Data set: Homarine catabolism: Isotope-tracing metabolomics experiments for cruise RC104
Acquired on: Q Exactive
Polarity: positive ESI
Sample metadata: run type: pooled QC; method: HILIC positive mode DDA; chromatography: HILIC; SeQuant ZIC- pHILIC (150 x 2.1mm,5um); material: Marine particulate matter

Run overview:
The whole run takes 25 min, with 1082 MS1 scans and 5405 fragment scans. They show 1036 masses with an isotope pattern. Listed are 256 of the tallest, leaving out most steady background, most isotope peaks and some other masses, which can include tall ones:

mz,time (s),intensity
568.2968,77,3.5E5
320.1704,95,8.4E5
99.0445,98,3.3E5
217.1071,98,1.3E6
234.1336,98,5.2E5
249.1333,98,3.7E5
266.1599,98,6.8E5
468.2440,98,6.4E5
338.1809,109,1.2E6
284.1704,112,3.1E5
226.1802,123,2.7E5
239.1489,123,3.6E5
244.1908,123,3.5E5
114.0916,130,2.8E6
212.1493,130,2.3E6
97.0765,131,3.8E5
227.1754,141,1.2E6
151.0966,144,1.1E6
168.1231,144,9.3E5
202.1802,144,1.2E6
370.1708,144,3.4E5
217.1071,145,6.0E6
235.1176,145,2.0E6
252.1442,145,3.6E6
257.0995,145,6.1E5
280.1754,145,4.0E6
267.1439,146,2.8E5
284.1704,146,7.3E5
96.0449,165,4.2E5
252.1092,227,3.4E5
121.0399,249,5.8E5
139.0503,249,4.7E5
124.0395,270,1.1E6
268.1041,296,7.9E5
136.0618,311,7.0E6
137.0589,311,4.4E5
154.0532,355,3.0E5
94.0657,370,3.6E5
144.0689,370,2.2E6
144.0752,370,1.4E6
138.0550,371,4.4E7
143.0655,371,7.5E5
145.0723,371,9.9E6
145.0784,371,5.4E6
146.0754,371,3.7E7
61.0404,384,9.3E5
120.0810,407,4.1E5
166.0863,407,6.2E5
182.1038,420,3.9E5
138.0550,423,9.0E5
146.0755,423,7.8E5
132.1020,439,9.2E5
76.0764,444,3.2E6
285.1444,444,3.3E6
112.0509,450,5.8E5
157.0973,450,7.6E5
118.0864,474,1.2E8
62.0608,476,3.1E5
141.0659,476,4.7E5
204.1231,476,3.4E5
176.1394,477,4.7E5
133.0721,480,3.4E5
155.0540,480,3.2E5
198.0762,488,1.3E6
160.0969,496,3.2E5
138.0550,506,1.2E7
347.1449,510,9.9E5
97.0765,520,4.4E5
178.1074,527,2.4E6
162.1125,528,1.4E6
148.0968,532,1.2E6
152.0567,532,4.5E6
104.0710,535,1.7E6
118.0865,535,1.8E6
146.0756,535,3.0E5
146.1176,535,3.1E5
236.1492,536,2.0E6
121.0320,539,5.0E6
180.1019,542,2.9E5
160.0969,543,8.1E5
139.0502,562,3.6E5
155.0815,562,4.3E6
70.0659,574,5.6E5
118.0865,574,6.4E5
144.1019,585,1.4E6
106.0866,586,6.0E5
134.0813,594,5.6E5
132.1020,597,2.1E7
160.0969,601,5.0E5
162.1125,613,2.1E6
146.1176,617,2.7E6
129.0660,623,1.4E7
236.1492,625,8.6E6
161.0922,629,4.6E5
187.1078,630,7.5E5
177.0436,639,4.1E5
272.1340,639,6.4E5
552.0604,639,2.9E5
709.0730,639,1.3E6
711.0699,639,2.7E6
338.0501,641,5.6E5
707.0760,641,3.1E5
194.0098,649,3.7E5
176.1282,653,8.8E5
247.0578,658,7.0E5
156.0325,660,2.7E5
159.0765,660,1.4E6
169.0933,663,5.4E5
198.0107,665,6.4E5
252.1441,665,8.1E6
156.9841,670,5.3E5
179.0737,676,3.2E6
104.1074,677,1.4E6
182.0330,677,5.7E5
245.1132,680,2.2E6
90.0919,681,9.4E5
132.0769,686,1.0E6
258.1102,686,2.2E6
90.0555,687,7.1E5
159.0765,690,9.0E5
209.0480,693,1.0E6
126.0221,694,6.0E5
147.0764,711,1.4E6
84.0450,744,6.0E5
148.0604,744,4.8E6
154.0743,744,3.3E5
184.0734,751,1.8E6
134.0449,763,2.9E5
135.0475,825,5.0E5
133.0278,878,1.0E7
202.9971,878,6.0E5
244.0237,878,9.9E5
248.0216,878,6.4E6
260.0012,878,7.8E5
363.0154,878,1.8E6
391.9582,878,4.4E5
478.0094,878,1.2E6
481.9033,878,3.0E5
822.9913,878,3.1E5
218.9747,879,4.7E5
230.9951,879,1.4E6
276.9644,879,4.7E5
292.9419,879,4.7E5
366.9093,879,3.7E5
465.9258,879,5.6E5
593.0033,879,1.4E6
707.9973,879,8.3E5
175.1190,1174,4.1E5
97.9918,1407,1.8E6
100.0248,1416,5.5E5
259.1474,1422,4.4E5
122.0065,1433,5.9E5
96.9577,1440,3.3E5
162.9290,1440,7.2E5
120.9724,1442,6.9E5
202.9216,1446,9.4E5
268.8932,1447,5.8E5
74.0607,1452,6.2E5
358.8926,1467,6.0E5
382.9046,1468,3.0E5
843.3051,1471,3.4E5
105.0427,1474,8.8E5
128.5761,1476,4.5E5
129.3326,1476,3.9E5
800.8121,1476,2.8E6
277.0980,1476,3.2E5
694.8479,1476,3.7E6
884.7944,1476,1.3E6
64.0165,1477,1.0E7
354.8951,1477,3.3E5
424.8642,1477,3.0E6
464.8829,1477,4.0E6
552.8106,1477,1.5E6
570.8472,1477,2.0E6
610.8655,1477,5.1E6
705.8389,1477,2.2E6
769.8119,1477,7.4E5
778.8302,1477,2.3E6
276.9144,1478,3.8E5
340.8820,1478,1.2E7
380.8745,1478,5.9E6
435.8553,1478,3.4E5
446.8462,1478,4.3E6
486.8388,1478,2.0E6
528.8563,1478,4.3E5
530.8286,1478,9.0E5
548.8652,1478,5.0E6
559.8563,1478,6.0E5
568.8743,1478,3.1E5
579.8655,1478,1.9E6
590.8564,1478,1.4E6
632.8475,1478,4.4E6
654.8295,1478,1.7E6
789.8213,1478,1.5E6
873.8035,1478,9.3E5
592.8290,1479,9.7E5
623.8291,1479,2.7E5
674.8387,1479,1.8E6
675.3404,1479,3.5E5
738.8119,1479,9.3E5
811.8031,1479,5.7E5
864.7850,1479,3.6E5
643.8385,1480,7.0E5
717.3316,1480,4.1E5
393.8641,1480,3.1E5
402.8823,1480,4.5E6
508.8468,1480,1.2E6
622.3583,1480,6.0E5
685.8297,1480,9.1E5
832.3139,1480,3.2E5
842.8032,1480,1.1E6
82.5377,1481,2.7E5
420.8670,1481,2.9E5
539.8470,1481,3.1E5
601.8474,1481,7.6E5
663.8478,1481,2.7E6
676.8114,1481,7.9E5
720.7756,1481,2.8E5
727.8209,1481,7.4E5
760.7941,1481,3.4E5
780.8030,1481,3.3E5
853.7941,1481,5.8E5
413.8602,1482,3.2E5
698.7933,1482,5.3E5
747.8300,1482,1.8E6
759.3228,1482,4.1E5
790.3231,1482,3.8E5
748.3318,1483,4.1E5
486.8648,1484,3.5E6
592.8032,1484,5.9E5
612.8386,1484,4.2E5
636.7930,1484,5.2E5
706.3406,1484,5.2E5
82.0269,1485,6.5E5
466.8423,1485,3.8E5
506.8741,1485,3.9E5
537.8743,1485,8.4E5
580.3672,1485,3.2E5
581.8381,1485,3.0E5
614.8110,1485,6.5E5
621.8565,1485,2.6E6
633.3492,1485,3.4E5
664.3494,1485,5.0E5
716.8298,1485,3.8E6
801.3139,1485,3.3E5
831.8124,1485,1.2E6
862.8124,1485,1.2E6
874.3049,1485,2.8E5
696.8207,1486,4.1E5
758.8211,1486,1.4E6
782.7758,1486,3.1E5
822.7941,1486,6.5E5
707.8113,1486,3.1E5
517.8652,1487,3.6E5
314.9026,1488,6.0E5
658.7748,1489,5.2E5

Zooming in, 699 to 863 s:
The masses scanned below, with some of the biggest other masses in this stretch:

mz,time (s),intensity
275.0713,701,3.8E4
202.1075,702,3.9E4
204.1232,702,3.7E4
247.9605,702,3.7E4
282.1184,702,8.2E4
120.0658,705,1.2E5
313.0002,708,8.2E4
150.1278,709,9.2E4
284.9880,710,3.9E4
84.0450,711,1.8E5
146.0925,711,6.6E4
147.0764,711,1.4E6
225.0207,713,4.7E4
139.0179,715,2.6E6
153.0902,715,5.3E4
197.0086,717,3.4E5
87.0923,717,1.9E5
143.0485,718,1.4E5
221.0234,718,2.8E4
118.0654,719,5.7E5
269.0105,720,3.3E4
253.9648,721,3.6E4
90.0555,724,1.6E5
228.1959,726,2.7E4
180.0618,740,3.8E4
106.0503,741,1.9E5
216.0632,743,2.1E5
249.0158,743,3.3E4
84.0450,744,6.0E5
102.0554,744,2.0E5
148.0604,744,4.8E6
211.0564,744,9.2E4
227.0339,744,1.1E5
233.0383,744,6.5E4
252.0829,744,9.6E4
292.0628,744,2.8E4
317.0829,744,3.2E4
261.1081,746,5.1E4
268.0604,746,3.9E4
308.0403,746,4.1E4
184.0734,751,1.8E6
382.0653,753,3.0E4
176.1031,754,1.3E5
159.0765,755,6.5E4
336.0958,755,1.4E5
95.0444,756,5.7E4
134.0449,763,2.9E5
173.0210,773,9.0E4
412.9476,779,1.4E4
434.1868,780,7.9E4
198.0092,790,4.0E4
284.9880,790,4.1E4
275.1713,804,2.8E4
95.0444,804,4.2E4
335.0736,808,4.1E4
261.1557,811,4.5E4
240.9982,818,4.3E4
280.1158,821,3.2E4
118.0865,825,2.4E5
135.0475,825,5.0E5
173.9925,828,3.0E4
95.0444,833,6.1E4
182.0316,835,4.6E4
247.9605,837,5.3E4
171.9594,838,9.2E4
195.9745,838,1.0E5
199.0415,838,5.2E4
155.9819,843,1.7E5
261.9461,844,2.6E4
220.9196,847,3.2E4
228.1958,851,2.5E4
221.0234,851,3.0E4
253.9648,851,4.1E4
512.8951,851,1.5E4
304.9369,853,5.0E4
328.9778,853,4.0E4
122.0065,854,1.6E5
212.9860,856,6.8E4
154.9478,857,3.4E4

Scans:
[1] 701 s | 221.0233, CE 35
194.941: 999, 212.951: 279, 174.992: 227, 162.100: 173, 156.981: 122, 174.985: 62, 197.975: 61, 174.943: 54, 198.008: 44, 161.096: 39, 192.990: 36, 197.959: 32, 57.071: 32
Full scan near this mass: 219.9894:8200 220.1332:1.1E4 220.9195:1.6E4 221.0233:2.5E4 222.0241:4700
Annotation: Reads as inorganic or metal-containing ion. Confidence 0.80.

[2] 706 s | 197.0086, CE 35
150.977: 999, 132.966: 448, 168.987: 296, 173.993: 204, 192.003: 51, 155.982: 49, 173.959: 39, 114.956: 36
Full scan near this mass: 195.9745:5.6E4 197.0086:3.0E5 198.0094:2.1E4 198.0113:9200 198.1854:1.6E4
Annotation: Reads as inorganic or metal-containing ion. Confidence 0.80.

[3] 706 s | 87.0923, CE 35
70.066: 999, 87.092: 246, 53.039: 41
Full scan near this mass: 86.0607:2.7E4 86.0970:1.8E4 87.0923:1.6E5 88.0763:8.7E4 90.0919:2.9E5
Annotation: C4H11N2+; most likely C4H10N2 as [M+H]+. No structure assigned. Confidence 0.87.
Annotated peaks:
87.092: precursor
70.066: C4H8N+ (NH3 lost)

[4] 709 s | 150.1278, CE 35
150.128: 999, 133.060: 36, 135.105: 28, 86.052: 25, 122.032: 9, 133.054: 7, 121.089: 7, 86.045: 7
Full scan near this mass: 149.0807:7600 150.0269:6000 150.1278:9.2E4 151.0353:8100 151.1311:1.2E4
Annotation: Tentative composition C10H16N+.

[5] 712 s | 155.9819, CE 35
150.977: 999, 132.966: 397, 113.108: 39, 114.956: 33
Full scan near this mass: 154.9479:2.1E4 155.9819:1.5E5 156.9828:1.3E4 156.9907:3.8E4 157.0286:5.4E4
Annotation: Reads as inorganic or metal-containing ion. Confidence 0.80.

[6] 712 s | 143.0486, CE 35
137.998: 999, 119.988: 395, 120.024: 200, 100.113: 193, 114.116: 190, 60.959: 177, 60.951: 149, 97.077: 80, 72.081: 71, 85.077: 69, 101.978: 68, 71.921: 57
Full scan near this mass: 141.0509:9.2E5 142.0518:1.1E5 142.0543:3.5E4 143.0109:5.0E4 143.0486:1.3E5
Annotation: Tentative composition C2H11N2O3S+. This ion alone may not settle the call. Some main peaks are unassigned, so the spectrum may be mixed.

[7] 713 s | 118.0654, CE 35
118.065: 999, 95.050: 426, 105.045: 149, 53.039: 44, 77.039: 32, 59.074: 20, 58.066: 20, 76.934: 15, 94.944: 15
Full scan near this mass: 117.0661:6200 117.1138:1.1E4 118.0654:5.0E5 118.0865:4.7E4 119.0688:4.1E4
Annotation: Tentative composition C8H8N+.

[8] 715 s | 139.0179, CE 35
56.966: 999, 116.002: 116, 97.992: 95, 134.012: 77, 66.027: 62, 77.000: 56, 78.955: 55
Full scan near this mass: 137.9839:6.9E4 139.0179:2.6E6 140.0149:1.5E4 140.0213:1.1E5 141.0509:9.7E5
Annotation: Reads as inorganic or metal-containing ion. A better scan would help confirm this. Confidence 0.78.

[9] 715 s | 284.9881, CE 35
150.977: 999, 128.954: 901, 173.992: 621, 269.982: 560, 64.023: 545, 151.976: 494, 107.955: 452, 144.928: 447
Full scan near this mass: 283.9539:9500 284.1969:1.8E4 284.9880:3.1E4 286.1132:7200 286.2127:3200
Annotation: Reads as inorganic or metal-containing ion. Confidence 0.65.

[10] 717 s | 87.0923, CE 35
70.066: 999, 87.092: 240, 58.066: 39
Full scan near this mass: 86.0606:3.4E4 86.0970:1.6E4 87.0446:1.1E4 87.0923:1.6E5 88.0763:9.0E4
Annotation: C4H11N2+; most likely C4H10N2 as [M+H]+. No structure assigned. Confidence 0.85.
Ranked candidates for C4H10N2 [M+H]+:
2-methylprop-1-ene-1,1-diamine, CC(C)=C(N)N: 0.11
1-imino-2-methylpropan-2-amine, CC(C)(N)C=N: 0.04
but-3-ene-1,1-diamine, C=CCC(N)N: 0.04
2-(methylideneamino)propan-2-amine, C=NC(C)(C)N: 0.04
pyrrolidin-3-amine, NC1CCNC1: 0.03
something else: 0.74
Annotated peaks:
87.092: precursor
70.066: C4H8N+ (NH3 lost)

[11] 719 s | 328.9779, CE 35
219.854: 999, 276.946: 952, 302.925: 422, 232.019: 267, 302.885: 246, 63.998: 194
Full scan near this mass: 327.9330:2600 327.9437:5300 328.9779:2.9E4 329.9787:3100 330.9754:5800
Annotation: Reads as inorganic or metal-containing ion. Confidence 0.80.

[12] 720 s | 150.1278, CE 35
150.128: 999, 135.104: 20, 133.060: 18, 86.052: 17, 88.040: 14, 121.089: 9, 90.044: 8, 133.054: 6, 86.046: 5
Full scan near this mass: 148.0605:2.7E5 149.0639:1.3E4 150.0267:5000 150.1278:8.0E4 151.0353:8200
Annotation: Tentative composition C10H16N+.

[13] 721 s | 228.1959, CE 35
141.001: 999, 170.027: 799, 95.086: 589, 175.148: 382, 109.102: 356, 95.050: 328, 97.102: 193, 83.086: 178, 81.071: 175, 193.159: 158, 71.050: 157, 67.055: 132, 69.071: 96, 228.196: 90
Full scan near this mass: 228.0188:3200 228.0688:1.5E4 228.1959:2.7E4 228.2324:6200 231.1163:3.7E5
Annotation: The ion is C13H26NO2+. Confidence 1.00. The spectrum may be mixed.
Annotated peaks:
228.196: precursor
193.159: C13H21O+ (H2O + NH3 lost)
175.148: C13H19+ (2 H2O + NH3 lost)
109.102: C8H13+ (C5H13NO2 lost)
97.102: C7H13+ (C6H13NO2 lost)
95.086: C7H11+ (C6H15NO2 lost)
95.050: C6H7O+
83.086: C6H11+ (C7H15NO2 lost)
81.071: C6H9+ (C7H17NO2 lost)
71.050: C4H7O+ (C9H19NO lost)
69.071: C5H9+ (C8H17NO2 lost)
67.055: C5H7+ (C8H19NO2 lost)

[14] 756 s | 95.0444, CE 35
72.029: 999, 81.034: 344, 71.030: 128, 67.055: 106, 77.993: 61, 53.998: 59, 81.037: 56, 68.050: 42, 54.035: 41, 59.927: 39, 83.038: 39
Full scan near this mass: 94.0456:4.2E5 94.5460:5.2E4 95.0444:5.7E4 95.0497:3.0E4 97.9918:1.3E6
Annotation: Unknown. The spectrum may be mixed.

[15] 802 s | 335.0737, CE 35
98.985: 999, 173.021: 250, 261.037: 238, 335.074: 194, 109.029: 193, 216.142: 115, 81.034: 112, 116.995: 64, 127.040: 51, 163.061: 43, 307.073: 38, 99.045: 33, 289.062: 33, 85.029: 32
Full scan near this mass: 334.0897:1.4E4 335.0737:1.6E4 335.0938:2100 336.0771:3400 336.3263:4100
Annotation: C9H20O11P+; most likely C9H19O11P as [M+H]+. No structure assigned. Confidence 0.99.
Ranked candidates for C9H19O11P [M+H]+:
Glycerylphosphoinositol, O=P(O)(OCC(O)CO)OC1C(O)C(O)C(O)C(O)C1O: 0.39
O=P(O)(OCC(O)CO)OC1OC(CO)C(O)C(O)C1O: 0.04
O=P(O)(OC(CO)CO)OC1C(O)C(O)C(O)C(O)C1O (in silico): 0.03
something else: 0.54
Annotated peaks:
335.074: precursor
261.037: C6H14O9P+ (C3H6O2 lost)
173.021: C3H10O6P+ (C6H10O5 lost)
163.061: C6H11O5+ (C3H9O6P lost)
127.040: C6H7O3+
109.029: C6H5O2+
98.985: H4O4P+
81.034: C5H5O+

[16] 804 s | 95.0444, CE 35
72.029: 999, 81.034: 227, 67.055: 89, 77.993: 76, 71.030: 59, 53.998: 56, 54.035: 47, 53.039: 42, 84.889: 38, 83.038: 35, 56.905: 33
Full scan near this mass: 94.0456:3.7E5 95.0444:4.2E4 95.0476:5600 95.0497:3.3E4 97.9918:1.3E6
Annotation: Unknown. The spectrum may be mixed.

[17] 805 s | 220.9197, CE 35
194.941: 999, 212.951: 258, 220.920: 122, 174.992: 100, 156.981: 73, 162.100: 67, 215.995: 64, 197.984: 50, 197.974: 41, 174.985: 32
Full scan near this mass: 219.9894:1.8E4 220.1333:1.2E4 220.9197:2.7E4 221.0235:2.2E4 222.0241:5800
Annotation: Reads as inorganic or metal-containing ion. Confidence 0.80. The spectrum may be mixed.

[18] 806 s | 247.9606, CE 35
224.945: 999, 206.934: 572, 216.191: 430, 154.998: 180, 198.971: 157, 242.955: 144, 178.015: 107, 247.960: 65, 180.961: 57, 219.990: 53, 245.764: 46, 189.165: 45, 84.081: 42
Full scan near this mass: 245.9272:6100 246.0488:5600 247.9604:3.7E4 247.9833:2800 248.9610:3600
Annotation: Reads as inorganic or metal-containing ion. Confidence 0.80.

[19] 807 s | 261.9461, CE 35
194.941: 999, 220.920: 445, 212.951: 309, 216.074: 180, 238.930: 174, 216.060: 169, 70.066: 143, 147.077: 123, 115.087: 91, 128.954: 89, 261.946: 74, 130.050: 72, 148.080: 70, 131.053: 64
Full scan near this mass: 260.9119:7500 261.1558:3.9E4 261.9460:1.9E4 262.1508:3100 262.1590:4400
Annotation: Unassigned.

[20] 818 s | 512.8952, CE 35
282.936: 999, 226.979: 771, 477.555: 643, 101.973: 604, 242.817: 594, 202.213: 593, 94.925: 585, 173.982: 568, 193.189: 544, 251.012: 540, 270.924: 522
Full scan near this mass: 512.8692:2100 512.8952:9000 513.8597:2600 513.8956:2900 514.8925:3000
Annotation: Reads as inorganic or metal-containing ion. Confidence 0.65.

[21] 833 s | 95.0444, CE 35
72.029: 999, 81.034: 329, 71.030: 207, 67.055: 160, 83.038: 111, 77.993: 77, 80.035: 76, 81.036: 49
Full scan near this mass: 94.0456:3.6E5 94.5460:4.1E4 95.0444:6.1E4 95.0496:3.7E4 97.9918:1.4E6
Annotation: No annotation. The spectrum may be mixed.

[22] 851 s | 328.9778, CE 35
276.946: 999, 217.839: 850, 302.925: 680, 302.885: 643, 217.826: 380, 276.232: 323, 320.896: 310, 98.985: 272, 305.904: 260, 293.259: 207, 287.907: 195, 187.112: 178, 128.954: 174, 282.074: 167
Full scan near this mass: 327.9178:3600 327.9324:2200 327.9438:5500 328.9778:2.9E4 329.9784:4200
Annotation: Reads as inorganic or metal-containing ion. Confidence 0.65.

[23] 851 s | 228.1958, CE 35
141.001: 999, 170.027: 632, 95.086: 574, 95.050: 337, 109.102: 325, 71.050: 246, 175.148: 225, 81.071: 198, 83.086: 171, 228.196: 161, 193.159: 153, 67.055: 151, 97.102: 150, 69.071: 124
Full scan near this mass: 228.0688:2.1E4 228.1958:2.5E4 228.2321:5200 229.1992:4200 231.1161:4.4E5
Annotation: The ion is C13H26NO2+. Confidence 1.00. The spectrum may be mixed.
Annotated peaks:
228.196: precursor
193.159: C13H21O+ (H2O + NH3 lost)
175.148: C13H19+ (2 H2O + NH3 lost)
109.102: C8H13+ (C5H13NO2 lost)
97.102: C7H13+ (C6H13NO2 lost)
95.086: C7H11+ (C6H15NO2 lost)
95.050: C6H7O+
83.086: C6H11+ (C7H15NO2 lost)
81.071: C6H9+ (C7H17NO2 lost)
71.050: C4H7O+ (C9H19NO lost)
69.071: C5H9+ (C8H17NO2 lost)
67.055: C5H7+ (C8H19NO2 lost)

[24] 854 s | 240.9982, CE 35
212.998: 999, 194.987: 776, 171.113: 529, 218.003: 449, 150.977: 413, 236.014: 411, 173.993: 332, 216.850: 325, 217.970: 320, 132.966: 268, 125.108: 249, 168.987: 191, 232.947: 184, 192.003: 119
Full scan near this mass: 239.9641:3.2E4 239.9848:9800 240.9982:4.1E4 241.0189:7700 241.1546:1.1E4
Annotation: Unassigned.

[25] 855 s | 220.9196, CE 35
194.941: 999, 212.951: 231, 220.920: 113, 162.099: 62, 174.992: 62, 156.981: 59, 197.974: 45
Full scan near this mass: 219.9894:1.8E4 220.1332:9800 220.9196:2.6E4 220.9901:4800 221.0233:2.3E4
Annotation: Reads as inorganic or metal-containing ion. Confidence 0.80. The spectrum may be mixed.

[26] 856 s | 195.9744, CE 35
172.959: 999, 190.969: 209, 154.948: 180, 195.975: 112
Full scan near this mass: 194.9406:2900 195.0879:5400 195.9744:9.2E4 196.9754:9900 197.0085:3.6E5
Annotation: Reads as inorganic or metal-containing ion. Confidence 0.80.

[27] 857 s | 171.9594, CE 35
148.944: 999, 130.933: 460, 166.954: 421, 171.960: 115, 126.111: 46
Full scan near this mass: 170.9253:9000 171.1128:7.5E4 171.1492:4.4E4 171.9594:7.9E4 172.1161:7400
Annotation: Reads as inorganic or metal-containing ion. Confidence 0.80.

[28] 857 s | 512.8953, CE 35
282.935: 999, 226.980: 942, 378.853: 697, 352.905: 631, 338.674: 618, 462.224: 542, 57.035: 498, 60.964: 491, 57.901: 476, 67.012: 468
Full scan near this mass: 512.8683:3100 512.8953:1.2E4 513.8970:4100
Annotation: Reads as inorganic or metal-containing ion. Confidence 0.65.

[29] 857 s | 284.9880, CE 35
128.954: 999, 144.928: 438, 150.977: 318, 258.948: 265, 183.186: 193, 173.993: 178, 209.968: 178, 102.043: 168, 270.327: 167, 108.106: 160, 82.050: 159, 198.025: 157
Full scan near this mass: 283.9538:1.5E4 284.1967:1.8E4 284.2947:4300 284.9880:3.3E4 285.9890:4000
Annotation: Reads as inorganic or metal-containing ion. A better scan would help confirm this. Confidence 0.78.

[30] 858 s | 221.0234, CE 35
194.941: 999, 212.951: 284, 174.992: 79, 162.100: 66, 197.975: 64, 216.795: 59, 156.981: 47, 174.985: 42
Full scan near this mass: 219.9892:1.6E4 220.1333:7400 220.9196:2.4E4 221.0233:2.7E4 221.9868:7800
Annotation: Reads as inorganic or metal-containing ion. Confidence 0.80. The spectrum may be mixed.

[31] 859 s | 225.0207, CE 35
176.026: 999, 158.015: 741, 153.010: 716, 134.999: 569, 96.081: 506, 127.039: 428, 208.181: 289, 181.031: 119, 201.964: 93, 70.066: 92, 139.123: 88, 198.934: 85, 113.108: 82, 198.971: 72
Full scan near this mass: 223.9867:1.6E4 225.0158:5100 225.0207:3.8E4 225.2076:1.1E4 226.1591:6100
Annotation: Losses from the precursor: CO2 to 181.031. By mass alone: 127.039 C6H7O3+.

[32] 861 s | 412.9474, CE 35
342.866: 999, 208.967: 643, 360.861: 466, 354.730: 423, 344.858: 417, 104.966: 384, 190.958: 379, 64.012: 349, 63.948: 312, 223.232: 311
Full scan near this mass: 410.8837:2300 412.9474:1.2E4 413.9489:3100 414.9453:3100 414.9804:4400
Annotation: Reads as inorganic or metal-containing ion. Confidence 0.65.

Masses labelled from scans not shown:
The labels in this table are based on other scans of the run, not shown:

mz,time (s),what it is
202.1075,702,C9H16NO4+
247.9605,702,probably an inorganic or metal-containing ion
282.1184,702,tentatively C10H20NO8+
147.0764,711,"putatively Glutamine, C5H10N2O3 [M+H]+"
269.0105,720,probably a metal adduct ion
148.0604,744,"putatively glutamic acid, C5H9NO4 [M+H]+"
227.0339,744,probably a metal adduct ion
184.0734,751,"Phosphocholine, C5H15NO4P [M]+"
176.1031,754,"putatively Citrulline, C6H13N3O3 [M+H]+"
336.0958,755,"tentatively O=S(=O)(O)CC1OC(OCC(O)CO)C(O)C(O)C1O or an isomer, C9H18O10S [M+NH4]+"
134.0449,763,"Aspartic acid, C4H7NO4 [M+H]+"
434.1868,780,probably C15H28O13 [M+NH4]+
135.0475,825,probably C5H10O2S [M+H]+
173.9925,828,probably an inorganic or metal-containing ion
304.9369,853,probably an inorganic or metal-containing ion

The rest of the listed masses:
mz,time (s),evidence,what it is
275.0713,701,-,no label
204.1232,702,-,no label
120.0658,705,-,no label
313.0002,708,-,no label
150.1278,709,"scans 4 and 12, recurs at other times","tentatively C10H16N+ (perhaps background, or a peak's tail)"
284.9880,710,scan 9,probably an inorganic or metal-containing ion
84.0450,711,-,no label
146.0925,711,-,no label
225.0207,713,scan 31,no label
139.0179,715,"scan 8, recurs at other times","probably an inorganic or metal-containing ion (perhaps background, or a peak's tail)"
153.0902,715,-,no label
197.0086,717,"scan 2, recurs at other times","probably an inorganic or metal-containing ion (perhaps background, or a peak's tail)"
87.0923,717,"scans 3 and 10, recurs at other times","probably C4H10N2 [M+H]+ (perhaps background, or a peak's tail)"
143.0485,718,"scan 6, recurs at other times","tentatively C2H11N2O3S+ (the spectrum may be mixed) (perhaps background, or a peak's tail)"
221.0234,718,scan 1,probably an inorganic or metal-containing ion
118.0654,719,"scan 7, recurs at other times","tentatively C8H8N+ (perhaps background, or a peak's tail)"
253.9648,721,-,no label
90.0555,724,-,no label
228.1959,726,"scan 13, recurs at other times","C13H26NO2+ (the spectrum may be mixed) (perhaps background, or a peak's tail)"
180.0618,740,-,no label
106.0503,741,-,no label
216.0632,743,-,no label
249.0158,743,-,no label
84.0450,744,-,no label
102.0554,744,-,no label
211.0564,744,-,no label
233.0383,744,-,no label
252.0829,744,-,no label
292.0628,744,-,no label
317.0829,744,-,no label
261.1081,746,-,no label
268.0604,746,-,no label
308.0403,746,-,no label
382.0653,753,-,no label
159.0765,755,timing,probably [M+H-NH3]+ of the molecule that gives 176.1031 (putatively Citrulline)
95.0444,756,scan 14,no label
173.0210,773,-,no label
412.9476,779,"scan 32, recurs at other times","probably an inorganic or metal-containing ion (perhaps background, or a peak's tail)"
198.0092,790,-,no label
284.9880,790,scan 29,probably an inorganic or metal-containing ion
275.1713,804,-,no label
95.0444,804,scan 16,no label
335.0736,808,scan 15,probably C9H19O11P [M+H]+
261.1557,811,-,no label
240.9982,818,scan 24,no label
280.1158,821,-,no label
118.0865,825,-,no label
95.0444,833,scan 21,no label
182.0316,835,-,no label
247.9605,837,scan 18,probably an inorganic or metal-containing ion
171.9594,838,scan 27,probably an inorganic or metal-containing ion
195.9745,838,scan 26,probably an inorganic or metal-containing ion
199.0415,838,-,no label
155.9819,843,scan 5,probably an inorganic or metal-containing ion
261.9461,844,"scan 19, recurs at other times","no label (perhaps background, or a peak's tail)"
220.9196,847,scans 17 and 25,probably an inorganic or metal-containing ion
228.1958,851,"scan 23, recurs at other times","C13H26NO2+ (the spectrum may be mixed) (perhaps background, or a peak's tail)"
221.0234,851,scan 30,probably an inorganic or metal-containing ion
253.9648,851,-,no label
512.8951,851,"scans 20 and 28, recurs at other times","probably an inorganic or metal-containing ion (perhaps background, or a peak's tail)"
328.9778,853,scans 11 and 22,probably an inorganic or metal-containing ion
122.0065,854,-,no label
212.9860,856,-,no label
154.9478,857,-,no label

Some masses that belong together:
- At 754 s, 2 masses probably come from one molecule, putatively Citrulline (C6H13N3O3): 176.1031 [M+H]+ and 159.0765 [M+H-NH3]+.